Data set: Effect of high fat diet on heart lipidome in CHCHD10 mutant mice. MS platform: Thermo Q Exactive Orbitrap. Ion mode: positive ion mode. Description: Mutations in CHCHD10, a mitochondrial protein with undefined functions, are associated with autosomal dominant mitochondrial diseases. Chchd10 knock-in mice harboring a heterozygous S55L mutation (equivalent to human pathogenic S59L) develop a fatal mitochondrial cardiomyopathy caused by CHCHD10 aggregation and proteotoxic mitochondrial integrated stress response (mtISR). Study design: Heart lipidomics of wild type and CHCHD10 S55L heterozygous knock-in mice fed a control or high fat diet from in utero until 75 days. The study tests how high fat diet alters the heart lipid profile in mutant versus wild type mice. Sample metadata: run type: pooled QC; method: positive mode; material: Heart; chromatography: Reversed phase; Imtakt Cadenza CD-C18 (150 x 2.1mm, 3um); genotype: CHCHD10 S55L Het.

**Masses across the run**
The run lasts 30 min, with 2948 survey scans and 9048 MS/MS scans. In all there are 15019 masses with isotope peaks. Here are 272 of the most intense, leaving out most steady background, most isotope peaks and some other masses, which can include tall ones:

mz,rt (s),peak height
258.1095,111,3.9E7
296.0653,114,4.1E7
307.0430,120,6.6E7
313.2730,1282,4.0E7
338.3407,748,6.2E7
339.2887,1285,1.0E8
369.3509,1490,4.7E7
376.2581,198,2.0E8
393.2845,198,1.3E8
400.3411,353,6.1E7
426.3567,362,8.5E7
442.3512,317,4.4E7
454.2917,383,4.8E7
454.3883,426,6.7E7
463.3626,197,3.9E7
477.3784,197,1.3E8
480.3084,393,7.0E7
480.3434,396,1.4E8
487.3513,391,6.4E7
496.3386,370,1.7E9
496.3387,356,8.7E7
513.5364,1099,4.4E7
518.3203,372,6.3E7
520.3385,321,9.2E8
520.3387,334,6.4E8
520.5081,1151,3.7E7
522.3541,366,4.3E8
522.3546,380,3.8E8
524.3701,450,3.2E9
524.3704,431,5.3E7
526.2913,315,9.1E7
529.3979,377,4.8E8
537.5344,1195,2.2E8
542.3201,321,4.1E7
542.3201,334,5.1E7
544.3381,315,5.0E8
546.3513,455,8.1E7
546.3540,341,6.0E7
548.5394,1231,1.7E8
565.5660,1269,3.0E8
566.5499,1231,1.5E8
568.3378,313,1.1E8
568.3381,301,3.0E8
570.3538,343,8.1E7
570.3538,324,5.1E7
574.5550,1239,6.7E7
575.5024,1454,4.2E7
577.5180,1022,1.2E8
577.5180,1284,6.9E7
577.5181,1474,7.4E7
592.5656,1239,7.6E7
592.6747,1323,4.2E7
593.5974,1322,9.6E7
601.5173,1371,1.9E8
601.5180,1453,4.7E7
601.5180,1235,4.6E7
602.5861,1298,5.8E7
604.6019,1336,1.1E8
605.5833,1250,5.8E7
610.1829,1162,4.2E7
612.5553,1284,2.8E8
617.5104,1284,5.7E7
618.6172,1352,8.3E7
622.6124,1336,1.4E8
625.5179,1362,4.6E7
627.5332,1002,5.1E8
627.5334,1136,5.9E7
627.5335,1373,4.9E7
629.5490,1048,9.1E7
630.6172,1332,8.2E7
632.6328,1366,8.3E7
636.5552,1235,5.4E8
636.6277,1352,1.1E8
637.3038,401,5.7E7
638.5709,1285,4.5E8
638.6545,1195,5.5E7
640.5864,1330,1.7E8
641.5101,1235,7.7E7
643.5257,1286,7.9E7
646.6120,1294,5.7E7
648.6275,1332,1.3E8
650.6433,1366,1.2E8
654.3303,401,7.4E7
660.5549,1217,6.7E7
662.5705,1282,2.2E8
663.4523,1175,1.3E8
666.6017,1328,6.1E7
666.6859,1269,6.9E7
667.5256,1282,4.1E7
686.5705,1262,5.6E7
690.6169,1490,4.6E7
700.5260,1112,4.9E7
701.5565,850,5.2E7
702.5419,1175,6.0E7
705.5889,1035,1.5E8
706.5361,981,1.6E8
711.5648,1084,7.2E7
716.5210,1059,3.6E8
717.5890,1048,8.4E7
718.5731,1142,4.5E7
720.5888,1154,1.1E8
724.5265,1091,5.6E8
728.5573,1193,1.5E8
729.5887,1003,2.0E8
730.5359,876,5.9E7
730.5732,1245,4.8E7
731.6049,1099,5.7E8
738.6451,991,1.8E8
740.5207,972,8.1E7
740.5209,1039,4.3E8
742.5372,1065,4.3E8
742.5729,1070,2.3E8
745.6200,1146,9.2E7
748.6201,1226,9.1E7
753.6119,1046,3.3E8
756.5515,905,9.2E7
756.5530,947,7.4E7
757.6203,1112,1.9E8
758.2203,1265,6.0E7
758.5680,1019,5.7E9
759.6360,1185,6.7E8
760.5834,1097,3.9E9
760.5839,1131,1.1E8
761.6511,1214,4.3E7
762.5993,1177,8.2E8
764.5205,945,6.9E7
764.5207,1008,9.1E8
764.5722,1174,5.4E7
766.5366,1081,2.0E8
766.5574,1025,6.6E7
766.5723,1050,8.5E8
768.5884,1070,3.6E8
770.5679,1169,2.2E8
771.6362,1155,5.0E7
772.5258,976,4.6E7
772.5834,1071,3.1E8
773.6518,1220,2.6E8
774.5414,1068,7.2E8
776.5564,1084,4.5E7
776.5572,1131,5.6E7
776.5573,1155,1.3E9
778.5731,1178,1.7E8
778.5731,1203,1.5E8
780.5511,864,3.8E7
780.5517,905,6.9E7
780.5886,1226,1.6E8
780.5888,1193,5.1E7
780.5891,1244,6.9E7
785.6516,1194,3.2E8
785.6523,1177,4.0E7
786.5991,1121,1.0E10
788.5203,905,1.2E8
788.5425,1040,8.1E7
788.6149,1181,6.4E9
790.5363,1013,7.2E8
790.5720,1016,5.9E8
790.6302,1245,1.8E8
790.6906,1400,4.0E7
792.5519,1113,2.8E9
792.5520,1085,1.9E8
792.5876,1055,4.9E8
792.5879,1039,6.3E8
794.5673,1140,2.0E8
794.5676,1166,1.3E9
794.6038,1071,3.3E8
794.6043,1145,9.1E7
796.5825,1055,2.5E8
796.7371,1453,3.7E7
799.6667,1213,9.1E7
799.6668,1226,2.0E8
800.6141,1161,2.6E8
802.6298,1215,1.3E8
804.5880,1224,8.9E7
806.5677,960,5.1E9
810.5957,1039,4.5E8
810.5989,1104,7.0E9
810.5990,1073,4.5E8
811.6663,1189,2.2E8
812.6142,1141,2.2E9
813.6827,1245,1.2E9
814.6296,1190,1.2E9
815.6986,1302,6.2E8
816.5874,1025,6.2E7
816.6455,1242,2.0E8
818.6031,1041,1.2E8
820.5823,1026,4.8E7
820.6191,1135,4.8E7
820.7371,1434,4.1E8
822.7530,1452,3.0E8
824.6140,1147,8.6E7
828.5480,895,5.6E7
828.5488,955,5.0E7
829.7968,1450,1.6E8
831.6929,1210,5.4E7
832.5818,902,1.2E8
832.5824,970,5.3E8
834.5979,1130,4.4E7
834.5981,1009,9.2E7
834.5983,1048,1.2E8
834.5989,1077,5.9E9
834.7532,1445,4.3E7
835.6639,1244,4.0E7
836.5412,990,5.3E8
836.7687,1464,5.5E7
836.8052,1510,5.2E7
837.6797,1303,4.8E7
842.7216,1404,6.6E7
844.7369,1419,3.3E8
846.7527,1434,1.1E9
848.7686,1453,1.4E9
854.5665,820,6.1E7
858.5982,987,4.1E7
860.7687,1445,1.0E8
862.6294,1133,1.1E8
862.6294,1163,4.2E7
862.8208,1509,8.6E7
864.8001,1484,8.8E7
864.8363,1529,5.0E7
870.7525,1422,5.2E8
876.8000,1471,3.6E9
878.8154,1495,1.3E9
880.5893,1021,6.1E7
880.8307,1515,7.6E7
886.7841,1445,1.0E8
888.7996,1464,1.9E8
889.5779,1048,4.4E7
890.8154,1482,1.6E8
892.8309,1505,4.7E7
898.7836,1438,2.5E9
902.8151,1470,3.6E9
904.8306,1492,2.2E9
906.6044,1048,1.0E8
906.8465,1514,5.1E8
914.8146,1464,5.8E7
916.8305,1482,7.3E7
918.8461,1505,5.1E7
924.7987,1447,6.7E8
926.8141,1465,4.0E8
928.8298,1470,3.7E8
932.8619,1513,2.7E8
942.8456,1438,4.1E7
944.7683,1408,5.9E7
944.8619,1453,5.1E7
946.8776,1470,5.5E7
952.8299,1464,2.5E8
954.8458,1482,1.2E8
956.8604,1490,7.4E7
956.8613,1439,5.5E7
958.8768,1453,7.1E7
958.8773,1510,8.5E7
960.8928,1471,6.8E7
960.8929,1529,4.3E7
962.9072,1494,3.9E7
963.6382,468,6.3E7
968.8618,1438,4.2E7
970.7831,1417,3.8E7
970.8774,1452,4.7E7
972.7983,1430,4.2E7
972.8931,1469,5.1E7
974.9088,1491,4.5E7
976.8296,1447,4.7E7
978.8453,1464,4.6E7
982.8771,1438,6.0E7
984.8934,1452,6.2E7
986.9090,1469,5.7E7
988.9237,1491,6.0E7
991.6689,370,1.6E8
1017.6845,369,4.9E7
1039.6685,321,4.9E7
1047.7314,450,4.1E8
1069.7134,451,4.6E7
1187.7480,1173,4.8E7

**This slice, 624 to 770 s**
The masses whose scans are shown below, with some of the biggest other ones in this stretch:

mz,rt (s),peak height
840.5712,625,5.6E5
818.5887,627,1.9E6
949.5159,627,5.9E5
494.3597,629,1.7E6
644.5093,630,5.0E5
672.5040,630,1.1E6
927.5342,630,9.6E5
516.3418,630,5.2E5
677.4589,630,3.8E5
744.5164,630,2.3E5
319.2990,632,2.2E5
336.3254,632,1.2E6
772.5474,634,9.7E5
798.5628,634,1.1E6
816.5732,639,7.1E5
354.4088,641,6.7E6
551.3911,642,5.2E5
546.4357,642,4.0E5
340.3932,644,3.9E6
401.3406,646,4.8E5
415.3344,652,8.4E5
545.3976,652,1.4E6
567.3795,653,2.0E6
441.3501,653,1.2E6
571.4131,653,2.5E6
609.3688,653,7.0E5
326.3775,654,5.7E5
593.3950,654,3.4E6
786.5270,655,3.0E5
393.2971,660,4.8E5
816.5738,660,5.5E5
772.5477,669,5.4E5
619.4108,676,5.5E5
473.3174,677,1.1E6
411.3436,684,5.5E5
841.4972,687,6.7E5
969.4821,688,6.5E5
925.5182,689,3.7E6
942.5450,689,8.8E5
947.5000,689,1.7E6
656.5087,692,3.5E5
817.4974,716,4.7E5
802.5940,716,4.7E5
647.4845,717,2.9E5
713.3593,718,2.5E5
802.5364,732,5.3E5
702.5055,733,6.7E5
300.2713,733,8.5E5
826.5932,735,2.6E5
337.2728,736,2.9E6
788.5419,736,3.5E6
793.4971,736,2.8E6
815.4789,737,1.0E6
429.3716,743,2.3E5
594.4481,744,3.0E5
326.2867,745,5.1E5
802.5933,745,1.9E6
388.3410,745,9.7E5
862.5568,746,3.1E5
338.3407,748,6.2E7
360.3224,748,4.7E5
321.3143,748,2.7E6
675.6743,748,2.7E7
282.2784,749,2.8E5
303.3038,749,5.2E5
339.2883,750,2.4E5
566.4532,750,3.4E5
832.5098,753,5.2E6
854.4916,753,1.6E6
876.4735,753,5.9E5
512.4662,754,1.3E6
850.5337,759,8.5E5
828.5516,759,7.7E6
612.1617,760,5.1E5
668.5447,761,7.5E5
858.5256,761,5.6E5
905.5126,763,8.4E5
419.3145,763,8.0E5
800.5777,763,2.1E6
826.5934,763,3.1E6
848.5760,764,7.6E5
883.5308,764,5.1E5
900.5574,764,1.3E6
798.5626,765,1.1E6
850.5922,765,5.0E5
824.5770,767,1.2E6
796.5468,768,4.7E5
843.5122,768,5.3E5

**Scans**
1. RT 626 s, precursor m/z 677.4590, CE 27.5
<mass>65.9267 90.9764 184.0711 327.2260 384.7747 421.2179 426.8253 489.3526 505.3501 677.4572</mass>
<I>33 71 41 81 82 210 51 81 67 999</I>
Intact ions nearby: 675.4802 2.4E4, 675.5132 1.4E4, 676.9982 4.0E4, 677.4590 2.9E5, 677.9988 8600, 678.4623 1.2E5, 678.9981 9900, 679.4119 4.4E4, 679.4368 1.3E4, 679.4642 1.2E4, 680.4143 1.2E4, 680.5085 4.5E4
Tentative composition C37H66NaO9+.
Peaks:
- 421.2179: C21H34NaO7+
- 489.3526: C28H50NaO5+
- 677.4572: C37H66NaO9+ precursor

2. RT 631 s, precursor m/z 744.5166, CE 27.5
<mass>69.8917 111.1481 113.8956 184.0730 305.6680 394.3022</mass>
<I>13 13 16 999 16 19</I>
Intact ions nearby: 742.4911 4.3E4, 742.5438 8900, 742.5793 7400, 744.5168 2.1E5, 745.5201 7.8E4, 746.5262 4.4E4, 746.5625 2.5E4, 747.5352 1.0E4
Probably PC 32:3;O, C40H74NO9P, as [M+H]+.

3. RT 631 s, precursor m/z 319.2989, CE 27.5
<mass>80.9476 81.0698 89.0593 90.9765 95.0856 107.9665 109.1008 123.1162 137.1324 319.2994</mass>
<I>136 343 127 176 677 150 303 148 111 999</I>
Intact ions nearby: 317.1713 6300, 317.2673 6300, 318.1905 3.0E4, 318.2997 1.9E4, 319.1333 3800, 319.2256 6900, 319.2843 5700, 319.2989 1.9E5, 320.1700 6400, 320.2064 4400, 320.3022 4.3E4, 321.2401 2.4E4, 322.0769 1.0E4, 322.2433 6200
Tentatively the lipid FA 22:2 (C22H40O2, [M+H-H2O]+).
Peaks:
- 81.0698: C6H9+
- 95.0856: C7H11+
- 109.1008: C8H13+
- 123.1162: C9H15+
- 137.1324: C10H17+
- 319.2994: C22H39O+ precursor

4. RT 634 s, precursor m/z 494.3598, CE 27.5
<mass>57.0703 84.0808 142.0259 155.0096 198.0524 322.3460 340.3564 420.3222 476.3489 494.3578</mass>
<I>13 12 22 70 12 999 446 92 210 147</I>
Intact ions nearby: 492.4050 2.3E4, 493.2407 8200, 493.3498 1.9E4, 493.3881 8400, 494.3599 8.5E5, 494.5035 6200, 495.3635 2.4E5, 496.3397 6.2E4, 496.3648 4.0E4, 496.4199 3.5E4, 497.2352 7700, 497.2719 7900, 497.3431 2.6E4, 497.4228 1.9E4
C25H52NO6P, seen as [M+H]+: LPE O-20:1.
Peaks:
- 84.0808: C5H10N+
- 155.0096: C3H8O5P+
- 322.3460: C22H44N+
- 494.3578: C25H53NO6P+ precursor

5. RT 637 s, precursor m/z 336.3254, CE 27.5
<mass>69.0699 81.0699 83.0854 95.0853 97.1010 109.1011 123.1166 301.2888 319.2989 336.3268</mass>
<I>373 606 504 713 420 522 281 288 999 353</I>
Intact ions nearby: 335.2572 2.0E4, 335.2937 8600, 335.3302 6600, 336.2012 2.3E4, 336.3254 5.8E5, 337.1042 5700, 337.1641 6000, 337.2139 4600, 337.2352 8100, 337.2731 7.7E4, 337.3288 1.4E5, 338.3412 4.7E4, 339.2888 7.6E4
Likely formula C22H41NO ([M+H]+, ion C22H42NO+).
Peaks:
- 69.0699: C5H9+
- 81.0699: C6H9+
- 83.0854: C6H11+
- 95.0853: C7H11+
- 97.1010: C7H13+
- 109.1011: C8H13+
- 123.1166: C9H15+
- 301.2888: C22H37+
- 319.2989: C22H39O+
- 336.3268: C22H42NO+ precursor

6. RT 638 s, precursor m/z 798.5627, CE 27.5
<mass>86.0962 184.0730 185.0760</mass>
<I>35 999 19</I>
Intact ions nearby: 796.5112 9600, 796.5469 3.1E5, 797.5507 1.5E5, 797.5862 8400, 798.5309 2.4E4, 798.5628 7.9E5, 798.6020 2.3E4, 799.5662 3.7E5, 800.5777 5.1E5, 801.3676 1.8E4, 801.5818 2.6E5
Lipid PC 36:4;O (C44H80NO9P, [M+H]+); chains and positions are not fixed.

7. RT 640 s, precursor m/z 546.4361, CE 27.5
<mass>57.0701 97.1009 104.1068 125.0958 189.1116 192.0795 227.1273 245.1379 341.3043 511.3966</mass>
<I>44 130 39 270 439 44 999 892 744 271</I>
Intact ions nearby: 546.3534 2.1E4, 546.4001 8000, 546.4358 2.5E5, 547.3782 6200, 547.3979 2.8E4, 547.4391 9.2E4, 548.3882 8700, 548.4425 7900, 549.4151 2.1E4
Tentative composition C30H60NO7+.
Peaks:
- 57.0701: C4H9+
- 97.1009: C7H13+
- 125.0958: C8H13O+
- 189.1116: C9H17O4+
- 227.1273: C12H19O4+
- 245.1379: C12H21O5+
- 341.3043: C21H41O3+

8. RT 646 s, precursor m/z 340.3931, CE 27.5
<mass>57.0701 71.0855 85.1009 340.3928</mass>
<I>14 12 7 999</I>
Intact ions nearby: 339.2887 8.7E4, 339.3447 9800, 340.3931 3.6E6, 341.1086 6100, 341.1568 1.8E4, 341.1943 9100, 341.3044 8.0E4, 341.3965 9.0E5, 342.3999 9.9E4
Composition C23H50N+; not identified further.
Peaks:
- 57.0701: C4H9+
- 71.0855: C5H11+
- 85.1009: C6H13+
- 340.3928: C23H50N+ precursor

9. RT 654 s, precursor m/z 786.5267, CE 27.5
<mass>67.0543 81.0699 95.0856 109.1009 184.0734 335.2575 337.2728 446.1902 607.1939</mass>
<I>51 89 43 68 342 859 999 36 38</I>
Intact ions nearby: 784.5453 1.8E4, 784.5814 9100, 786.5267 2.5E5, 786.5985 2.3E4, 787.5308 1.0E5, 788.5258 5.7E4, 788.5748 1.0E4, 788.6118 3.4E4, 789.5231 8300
Lipid PS 36:3 (C42H76NO10P, [M+H]+); chains and positions are not fixed.
Peaks:
- 67.0543: C5H7+
- 81.0699: C6H9+
- 95.0856: C7H11+
- 109.1009: C8H13+
- 335.2575: C21H35O3+
- 337.2728: C21H37O3+

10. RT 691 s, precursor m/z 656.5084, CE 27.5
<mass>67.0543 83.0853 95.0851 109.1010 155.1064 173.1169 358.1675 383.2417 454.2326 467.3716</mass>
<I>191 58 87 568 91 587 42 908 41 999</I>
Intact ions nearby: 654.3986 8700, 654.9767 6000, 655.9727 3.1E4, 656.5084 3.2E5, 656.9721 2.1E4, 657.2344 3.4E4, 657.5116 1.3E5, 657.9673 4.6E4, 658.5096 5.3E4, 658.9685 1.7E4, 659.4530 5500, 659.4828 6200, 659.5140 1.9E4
Tentative composition C37H70NO8+.
Peaks:
- 67.0543: C5H7+
- 83.0853: C6H11+
- 95.0851: C7H11+
- 109.1010: C8H13+
- 155.1064: C9H15O2+
- 173.1169: C9H17O3+
- 383.2417: C21H35O6+
- 467.3716: C28H51O5+

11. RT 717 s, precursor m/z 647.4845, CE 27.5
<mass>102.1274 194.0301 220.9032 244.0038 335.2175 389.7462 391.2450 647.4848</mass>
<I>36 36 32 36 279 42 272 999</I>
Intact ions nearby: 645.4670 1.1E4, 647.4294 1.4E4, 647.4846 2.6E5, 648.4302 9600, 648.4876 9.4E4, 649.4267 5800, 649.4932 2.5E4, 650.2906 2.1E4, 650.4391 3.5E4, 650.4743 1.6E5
Tentative composition C37H68NaO7+.

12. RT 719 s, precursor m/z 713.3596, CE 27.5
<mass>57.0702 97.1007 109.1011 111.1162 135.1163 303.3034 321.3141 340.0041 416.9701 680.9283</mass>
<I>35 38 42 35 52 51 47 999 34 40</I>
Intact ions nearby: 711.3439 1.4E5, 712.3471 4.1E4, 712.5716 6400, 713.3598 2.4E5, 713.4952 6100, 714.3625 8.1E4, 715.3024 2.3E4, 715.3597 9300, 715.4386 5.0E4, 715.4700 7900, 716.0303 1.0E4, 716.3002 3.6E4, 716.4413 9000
Fragments with one fitting formula: 135.1163 C10H15+. Formula candidates: C36H54N2NaO11+ 0.19. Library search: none.

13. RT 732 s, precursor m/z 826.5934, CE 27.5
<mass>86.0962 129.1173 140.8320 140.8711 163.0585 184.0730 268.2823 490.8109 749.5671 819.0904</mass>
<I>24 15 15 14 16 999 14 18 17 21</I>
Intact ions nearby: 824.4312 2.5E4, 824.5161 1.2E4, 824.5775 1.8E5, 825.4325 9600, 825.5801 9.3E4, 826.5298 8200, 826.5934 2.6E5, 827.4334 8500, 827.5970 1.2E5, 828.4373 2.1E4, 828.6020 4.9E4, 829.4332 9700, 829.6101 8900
Probably PC 38:4;O, C46H84NO9P, as [M+H]+.

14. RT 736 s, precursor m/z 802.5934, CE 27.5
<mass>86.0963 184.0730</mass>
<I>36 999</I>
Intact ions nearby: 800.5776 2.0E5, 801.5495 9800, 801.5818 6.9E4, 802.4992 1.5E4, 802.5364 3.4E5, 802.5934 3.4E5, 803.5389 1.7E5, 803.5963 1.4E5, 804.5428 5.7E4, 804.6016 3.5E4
Probably PC 36:2;O, C44H84NO9P, as [M+H]+. The spectrum may be mixed.

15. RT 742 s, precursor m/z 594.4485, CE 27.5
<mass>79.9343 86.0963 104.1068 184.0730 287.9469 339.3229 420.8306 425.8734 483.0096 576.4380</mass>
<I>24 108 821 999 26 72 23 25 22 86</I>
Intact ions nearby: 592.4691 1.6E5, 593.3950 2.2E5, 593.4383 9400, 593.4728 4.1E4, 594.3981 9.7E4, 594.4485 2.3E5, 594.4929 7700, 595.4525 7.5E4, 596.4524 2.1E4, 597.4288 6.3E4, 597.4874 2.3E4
Fragments are those of a lysophosphatidylcholine. Mass fits LPC 23:0, C31H64NO7P, as [M+H]+.
Peaks:
- 86.0963: C5H12N+
- 104.1068: C5H14NO+
- 576.4380: C31H63NO6P+

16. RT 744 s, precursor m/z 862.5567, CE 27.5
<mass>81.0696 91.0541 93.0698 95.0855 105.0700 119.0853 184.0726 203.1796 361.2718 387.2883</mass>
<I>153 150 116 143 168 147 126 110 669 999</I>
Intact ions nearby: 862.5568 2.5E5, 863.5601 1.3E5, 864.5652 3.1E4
Likely formula C48H80NO10P ([M+H]+, ion C48H81NO10P+).
Peaks:
- 81.0696: C6H9+
- 91.0541: C7H7+
- 93.0698: C7H9+
- 95.0855: C7H11+
- 105.0700: C8H9+
- 119.0853: C9H11+
- 203.1796: C15H23+
- 387.2883: C25H39O3+

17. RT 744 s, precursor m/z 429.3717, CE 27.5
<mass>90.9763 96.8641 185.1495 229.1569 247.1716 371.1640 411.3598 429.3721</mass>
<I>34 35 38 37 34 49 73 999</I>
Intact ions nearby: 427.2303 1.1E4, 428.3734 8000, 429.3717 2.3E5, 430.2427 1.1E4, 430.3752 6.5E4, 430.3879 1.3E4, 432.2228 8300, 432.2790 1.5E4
Tentative composition C29H49O2+. This scan alone may not settle the call.

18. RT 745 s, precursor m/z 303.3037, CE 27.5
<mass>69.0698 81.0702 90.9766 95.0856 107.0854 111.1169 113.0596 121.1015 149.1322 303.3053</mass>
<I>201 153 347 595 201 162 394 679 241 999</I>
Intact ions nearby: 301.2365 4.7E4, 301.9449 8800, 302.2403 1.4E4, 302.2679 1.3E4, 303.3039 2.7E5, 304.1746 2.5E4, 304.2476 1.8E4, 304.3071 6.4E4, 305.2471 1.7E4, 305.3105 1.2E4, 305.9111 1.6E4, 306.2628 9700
Composition C22H39+; not identified further.
Peaks:
- 69.0698: C5H9+
- 81.0702: C6H9+
- 95.0856: C7H11+
- 107.0854: C8H11+
- 111.1169: C8H15+
- 121.1015: C9H13+
- 149.1322: C11H17+
- 303.3053: C22H39+ precursor
Structure candidates, most likely first:
- 2-pentadec-2-enyl-3-pent-2-enyloxirane, CCC=CCC1OC1CC=CCCCCCCCCCCCC as [M+H-H2O]+ (0.06)
- Phytyl acetate, CC(=O)OCC=C(C)CCCC(C)CCCC(C)CCCC(C)C as [M+H-2H2O]+ (0.05)
- docos-15-en-1-yn-3-ol, C#CC(O)CCCCCCCCCCCC=CCCCCCC as [M+H-H2O]+ (0.05)
- other (0.84)

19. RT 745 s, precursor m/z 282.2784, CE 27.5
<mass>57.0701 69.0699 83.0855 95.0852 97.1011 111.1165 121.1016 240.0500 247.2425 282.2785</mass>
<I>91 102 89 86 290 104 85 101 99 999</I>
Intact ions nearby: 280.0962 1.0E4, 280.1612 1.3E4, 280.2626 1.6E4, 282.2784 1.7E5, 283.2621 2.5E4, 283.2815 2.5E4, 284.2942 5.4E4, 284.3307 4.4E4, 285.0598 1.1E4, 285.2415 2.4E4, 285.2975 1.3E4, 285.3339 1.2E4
Composition C18H36NO+; not identified further.
Peaks:
- 57.0701: C4H9+
- 69.0699: C5H9+
- 83.0855: C6H11+
- 95.0852: C7H11+
- 97.1011: C7H13+
- 111.1165: C8H15+
- 121.1016: C9H13+
- 247.2425: C18H31+
- 282.2785: C18H36NO+ precursor

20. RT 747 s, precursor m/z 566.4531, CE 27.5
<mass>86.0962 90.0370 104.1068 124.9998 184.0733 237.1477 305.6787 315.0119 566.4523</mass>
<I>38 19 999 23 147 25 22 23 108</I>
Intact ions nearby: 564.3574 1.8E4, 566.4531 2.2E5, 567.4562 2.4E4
Composition C30H65NO6P+; not identified further. Likely class: Glycerophospholipids.
Peaks:
- 104.1068: C5H14NO+
- 566.4523: C30H65NO6P+ precursor

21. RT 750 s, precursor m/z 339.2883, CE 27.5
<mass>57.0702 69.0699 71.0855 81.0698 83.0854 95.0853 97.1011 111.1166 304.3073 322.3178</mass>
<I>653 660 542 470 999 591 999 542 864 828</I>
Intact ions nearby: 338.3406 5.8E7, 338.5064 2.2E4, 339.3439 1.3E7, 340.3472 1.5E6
Lipid MG 18:1 (C21H40O4, [M+H-H2O]+); chains and positions are not fixed.
Peaks:
- 57.0702: C4H9+
- 69.0699: C5H9+
- 71.0855: C5H11+
- 81.0698: C6H9+
- 83.0854: C6H11+
- 95.0853: C7H11+
- 97.1011: C7H13+
- 111.1166: C8H15+

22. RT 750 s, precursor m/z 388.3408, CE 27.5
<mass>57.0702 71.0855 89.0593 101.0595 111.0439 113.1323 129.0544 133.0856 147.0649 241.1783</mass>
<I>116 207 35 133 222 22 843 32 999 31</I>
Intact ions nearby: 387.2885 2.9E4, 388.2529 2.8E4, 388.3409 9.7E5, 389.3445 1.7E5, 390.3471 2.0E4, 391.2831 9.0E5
Composition C22H46NO4+; not identified further.
Peaks:
- 57.0702: C4H9+
- 71.0855: C5H11+
- 101.0595: C5H9O2+
- 111.0439: C6H7O2+
- 129.0544: C6H9O3+
- 147.0649: C6H11O4+

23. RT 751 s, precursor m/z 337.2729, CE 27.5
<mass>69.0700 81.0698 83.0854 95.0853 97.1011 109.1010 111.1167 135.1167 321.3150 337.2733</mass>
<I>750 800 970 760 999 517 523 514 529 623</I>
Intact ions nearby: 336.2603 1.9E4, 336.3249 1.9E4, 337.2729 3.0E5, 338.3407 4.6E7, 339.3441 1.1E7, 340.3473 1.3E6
Composition C21H37O3+; not identified further.
Peaks:
- 69.0700: C5H9+
- 81.0698: C6H9+
- 83.0854: C6H11+
- 95.0853: C7H11+
- 97.1011: C7H13+
- 109.1010: C8H13+
- 111.1167: C8H15+
- 135.1167: C10H15+
- 337.2733: C21H37O3+ precursor

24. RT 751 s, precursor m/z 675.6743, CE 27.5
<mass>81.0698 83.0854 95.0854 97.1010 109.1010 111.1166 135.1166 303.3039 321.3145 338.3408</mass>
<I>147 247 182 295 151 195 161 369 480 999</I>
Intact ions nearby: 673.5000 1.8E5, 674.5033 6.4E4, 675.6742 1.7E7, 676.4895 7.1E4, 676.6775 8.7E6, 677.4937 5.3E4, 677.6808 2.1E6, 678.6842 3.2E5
Composition C44H87N2O2+; not identified further.
Peaks:
- 81.0698: C6H9+
- 83.0854: C6H11+
- 95.0854: C7H11+
- 97.1010: C7H13+
- 109.1010: C8H13+
- 111.1166: C8H15+
- 135.1166: C10H15+
- 303.3039: C22H39+
- 321.3145: C22H41O+
- 338.3408: C22H44NO+

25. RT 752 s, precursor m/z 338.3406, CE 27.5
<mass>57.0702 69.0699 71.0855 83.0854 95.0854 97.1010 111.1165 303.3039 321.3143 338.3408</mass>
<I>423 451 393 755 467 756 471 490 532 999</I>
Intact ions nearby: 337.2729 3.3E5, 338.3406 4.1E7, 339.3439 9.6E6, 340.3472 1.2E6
Composition C22H44NO+; not identified further. May be an in-source fragment.
Peaks:
- 57.0702: C4H9+
- 69.0699: C5H9+
- 71.0855: C5H11+
- 83.0854: C6H11+
- 95.0854: C7H11+
- 97.1010: C7H13+
- 111.1165: C8H15+
- 303.3039: C22H39+
- 321.3143: C22H41O+
- 338.3408: C22H44NO+ precursor

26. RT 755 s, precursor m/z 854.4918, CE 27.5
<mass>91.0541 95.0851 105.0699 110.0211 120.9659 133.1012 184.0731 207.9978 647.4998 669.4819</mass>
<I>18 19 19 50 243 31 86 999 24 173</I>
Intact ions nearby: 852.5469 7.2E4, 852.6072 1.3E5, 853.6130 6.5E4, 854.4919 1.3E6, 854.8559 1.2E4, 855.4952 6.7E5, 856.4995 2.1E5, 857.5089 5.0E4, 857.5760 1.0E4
Likely formula C46H74NO10P ([M+Na]+, ion C46H74NNaO10P+).
Peaks:
- 110.0211: C3H5NNaO2+
- 207.9978: C3H8NNaO6P+

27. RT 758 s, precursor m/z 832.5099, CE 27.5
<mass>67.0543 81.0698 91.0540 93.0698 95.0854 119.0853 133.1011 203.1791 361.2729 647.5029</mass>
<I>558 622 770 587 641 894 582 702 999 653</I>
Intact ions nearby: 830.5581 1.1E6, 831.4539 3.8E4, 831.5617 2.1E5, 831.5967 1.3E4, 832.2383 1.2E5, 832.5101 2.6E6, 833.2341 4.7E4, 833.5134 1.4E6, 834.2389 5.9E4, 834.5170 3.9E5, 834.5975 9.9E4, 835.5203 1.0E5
Appears at about the same time as scan 26, and together they fit one molecule, C46H74NO10P, as [M+Na]+ there and [M+H]+ here. Lipid: PS 40:8 (C46H74NO10P, [M+H]+).
Peaks:
- 67.0543: C5H7+
- 81.0698: C6H9+
- 91.0540: C7H7+
- 93.0698: C7H9+
- 95.0854: C7H11+
- 119.0853: C9H11+
- 133.1011: C10H13+
- 203.1791: C15H23+
- 361.2729: C23H37O3+
- 647.5029: C43H67O4+

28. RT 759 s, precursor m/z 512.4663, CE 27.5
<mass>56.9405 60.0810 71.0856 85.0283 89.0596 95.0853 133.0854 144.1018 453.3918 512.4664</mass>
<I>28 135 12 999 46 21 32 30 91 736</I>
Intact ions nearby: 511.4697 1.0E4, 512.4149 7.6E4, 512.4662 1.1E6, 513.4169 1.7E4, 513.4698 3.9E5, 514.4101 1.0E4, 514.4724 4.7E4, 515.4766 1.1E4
CAR 24:0, C31H61NO4, [M+H]+; acylcarnitine by its class-specific fragments. The spectrum gives chain length, not branching or attachment site.
Peaks:
- 60.0810: C3H10N+
- 85.0283: C4H5O2+
- 453.3918: C28H53O4+
- 512.4664: C31H62NO4+ precursor

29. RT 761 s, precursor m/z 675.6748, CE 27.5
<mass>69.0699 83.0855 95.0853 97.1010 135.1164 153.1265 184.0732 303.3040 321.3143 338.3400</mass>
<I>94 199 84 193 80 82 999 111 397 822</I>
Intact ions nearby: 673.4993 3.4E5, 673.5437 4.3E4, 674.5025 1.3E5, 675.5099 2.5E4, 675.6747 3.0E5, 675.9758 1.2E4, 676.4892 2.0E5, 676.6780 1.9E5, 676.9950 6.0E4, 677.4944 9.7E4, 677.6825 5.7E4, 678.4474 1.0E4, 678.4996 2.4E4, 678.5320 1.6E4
Elutes with scan 25, and the two masses fit one molecule, C22H43NO, as [M+H]+ there and [2M+H]+ here. Going by this scan only: The ion at 338.3400 would be the monomer if this is a proton-bound dimer. Fragments with one fitting formula: 135.1164 C10H15+, 97.1010 C7H13+, 95.0853 C7H11+, 83.0855 C6H11+, 69.0699 C5H9+. No formula scored well. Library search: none.

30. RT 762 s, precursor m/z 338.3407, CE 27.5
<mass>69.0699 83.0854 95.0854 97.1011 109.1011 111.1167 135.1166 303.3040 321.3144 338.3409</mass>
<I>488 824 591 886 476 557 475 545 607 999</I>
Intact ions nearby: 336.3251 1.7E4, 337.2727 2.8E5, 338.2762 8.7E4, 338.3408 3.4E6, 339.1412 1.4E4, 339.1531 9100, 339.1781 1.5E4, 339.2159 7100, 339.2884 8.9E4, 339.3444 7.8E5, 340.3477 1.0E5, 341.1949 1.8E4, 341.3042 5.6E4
Composition C22H44NO+; not identified further.
Peaks:
- 69.0699: C5H9+
- 83.0854: C6H11+
- 95.0854: C7H11+
- 97.1011: C7H13+
- 109.1011: C8H13+
- 111.1167: C8H15+
- 135.1166: C10H15+
- 303.3040: C22H39+
- 321.3144: C22H41O+
- 338.3409: C22H44NO+ precursor

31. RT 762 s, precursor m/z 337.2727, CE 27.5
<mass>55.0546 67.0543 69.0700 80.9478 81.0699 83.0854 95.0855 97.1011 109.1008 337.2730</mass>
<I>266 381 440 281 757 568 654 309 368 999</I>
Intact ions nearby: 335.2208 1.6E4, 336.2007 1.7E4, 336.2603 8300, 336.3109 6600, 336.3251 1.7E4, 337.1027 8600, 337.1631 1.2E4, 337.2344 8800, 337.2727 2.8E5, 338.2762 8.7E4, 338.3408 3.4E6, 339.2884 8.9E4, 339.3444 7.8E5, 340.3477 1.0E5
Composition C21H37O3+; not identified further. May be an in-source fragment.
Peaks:
- 55.0546: C4H7+
- 67.0543: C5H7+
- 69.0700: C5H9+
- 81.0699: C6H9+
- 83.0854: C6H11+
- 95.0855: C7H11+
- 97.1011: C7H13+
- 109.1008: C8H13+
- 337.2730: C21H37O3+ precursor

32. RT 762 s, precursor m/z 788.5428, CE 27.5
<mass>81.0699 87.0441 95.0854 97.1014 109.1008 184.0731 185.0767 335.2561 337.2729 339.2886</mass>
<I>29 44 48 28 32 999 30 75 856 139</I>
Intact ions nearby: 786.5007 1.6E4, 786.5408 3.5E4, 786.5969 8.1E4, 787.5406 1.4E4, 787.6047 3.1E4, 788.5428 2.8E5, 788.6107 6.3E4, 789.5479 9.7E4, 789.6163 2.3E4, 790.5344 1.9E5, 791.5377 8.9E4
Composition C42H79NO10P+; not identified further.
Peaks:
- 87.0441: C4H7O2+
- 95.0854: C7H11+
- 337.2729: C21H37O3+
- 339.2886: C21H39O3+

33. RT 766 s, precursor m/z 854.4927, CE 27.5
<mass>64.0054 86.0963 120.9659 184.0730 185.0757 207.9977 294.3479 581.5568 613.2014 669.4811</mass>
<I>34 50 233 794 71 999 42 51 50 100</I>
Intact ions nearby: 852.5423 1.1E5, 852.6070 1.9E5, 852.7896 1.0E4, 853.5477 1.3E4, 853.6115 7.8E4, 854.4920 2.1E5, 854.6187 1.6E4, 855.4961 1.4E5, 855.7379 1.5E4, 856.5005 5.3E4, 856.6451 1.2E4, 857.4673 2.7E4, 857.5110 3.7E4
Comes out with scan 27, and together they fit one molecule, C46H74NO10P, as [M+H]+ there and [M+Na]+ here. That would make the ion C46H74NNaO10P+.
Peaks:
- 86.0963: C5H12N+
- 207.9977: C3H8NNaO6P+

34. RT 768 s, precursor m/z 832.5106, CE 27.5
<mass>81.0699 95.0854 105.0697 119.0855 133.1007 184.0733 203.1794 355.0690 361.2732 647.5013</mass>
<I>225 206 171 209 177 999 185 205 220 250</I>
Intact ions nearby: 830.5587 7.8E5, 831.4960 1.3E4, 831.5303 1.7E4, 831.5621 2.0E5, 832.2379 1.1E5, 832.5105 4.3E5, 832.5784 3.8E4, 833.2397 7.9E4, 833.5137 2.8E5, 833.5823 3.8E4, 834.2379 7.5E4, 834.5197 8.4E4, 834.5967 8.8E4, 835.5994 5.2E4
This mass peaks at the same time as that of scan 26, and together they fit one molecule, C46H74NO10P, as [M+Na]+ there and [M+H]+ here. That would make the ion C46H75NO10P+.
Peaks:
- 81.0699: C6H9+
- 95.0854: C7H11+
- 105.0697: C8H9+
- 119.0855: C9H11+
- 133.1007: C10H13+
- 203.1794: C15H23+
- 355.0690: C18H13NO7+•
- 361.2732: C23H37O3+

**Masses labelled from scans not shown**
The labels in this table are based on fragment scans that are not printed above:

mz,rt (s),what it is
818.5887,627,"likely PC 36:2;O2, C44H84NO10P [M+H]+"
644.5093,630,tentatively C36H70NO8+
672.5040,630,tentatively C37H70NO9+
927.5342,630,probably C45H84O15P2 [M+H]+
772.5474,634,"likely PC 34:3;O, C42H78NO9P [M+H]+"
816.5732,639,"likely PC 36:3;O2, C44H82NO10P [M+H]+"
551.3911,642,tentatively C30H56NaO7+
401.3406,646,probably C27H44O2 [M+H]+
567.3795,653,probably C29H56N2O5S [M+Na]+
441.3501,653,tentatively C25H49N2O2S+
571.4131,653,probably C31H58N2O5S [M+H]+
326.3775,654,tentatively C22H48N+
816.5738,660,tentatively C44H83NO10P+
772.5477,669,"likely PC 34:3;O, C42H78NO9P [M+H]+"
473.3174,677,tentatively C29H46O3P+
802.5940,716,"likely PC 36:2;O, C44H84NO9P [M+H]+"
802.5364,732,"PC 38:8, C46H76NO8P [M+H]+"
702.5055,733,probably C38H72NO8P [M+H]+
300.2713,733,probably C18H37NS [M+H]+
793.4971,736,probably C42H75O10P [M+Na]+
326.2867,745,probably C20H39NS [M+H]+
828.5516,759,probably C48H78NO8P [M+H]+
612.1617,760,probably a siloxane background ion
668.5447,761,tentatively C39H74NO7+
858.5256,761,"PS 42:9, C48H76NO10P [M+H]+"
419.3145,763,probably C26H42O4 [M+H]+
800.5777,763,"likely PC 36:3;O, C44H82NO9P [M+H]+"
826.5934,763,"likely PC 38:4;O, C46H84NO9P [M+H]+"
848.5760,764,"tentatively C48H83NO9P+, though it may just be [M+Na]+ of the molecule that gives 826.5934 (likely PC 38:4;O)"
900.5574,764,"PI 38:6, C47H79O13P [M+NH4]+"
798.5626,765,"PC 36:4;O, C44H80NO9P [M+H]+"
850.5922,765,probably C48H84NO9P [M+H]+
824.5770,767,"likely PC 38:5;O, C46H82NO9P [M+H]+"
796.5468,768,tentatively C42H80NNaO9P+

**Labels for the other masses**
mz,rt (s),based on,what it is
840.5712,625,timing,probably [M+Na]+ of the molecule that gives 818.5887 (likely PC 36:2;O2)
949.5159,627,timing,probably [M+Na]+ of the molecule that gives 927.5342 (C45H84O15P2)
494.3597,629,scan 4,"putatively LPE O-20:1, C25H52NO6P [M+H]+"
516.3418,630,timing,probably [M+Na]+ of the molecule that gives 494.3597 (putatively LPE O-20:1)
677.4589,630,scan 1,tentatively C37H66NaO9+
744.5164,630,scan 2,"likely PC 32:3;O, C40H74NO9P [M+H]+"
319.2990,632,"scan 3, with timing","tentatively FA 22:2, C22H40O2 [M+H-H2O]+, though it may just be [M+H-NH3]+ of the molecule that gives 336.3254 (C22H41NO)"
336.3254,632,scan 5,probably C22H41NO [M+H]+
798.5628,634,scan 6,"PC 36:4;O, C44H80NO9P [M+H]+"
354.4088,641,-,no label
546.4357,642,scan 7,tentatively C30H60NO7+
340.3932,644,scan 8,C23H50N+
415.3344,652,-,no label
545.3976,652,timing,probably [M+H]+ of the molecule that gives 567.3795 (C29H56N2O5S)
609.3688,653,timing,probably [M+K]+ of the molecule that gives 571.4131 (C31H58N2O5S)
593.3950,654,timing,probably [M+Na]+ of the molecule that gives 571.4131 (C31H58N2O5S)
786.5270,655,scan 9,"PS 36:3, C42H76NO10P [M+H]+"
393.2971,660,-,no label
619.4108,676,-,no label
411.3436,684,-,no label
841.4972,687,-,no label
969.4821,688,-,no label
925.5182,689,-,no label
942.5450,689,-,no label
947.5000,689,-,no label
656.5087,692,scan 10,tentatively C37H70NO8+
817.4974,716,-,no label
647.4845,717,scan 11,tentatively C37H68NaO7+
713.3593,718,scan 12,no label
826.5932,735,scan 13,"likely PC 38:4;O, C46H84NO9P [M+H]+"
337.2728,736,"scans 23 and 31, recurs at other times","C21H37O3+ (perhaps background, or a peak's tail)"
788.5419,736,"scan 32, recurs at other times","C42H79NO10P+ (perhaps background, or a peak's tail)"
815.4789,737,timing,probably [M+2Na-H]+ of the molecule that gives 793.4971 (C42H75O10P)
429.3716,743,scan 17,tentatively C29H49O2+
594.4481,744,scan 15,"LPC 23:0, C31H64NO7P [M+H]+"
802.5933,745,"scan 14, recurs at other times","likely PC 36:2;O, C44H84NO9P [M+H]+ (the spectrum may be mixed) (perhaps background, or a peak's tail)"
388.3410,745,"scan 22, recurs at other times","C22H46NO4+ (perhaps background, or a peak's tail)"
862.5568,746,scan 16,probably C48H80NO10P [M+H]+
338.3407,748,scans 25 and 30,"C22H44NO+, which with 360.3224, 675.6743, 321.3143 and 303.3038 fits [M+H]+ of C22H43NO"
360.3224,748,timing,probably [M+Na]+ of the molecule that gives 338.3407 (C22H43NO)
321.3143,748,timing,probably [M+H-NH3]+ of the molecule that gives 338.3407 (C22H43NO)
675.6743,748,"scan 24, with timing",probably [2M+H]+ of the molecule that gives 338.3407 (C22H43NO)
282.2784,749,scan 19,C18H36NO+
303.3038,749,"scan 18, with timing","C22H39+, probably an in-source fragment of the molecule that gives 338.3407 (C22H43NO)"
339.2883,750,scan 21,"MG 18:1, C21H40O4 [M+H-H2O]+"
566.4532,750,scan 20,C30H65NO6P+
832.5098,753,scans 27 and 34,"PS 40:8, C46H74NO10P [M+H]+"
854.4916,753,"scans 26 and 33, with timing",probably [M+Na]+ of the molecule that gives 832.5098 (PS 40:8)
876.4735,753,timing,probably [M+2Na-H]+ of the molecule that gives 832.5098 (PS 40:8)
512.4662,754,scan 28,"CAR 24:0, C31H61NO4 [M+H]+"
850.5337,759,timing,probably [M+Na]+ of the molecule that gives 828.5516 (C48H78NO8P)
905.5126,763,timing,probably [M+Na]+ of the molecule that gives 900.5574 (PI 38:6)
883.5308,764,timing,probably [M+H]+ of the molecule that gives 900.5574 (PI 38:6)
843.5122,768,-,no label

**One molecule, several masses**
- At 627 s, 2 masses probably come from one molecule, likely PC 36:2;O2 (C44H84NO10P): 818.5887 [M+H]+ and 840.5712 [M+Na]+.
- At 629 s, 2 masses probably come from one molecule, putatively LPE O-20:1 (C25H52NO6P): 494.3597 [M+H]+ and 516.3418 [M+Na]+.
- At 630 s, 2 masses probably come from one molecule, C45H84O15P2: 927.5342 [M+H]+ and 949.5159 [M+Na]+.
- At 653 s, 2 masses probably come from one molecule, C29H56N2O5S: 567.3795 [M+Na]+ and 545.3976 [M+H]+.
- At 653 s, 3 masses probably come from one molecule, C31H58N2O5S: 571.4131 [M+H]+, 593.3950 [M+Na]+ and 609.3688 [M+K]+.
- At 736 s, 2 masses probably come from one molecule, C42H75O10P: 793.4971 [M+Na]+ and 815.4789 [M+2Na-H]+.
- At 748 s, 5 masses probably come from one molecule, C22H43NO: 338.3407 [M+H]+, 360.3224 [M+Na]+, 675.6743 [2M+H]+, 321.3143 [M+H-NH3]+ and 303.3038 fragment.
- At 753 s, 3 masses probably come from one molecule, PS 40:8 (C46H74NO10P): 832.5098 [M+H]+, 854.4916 [M+Na]+ and 876.4735 [M+2Na-H]+.
- At 759 s, 2 masses probably come from one molecule, C48H78NO8P: 828.5516 [M+H]+ and 850.5337 [M+Na]+.
- At 764 s, 3 masses probably come from one molecule, PI 38:6 (C47H79O13P): 900.5574 [M+NH4]+, 883.5308 [M+H]+ and 905.5126 [M+Na]+.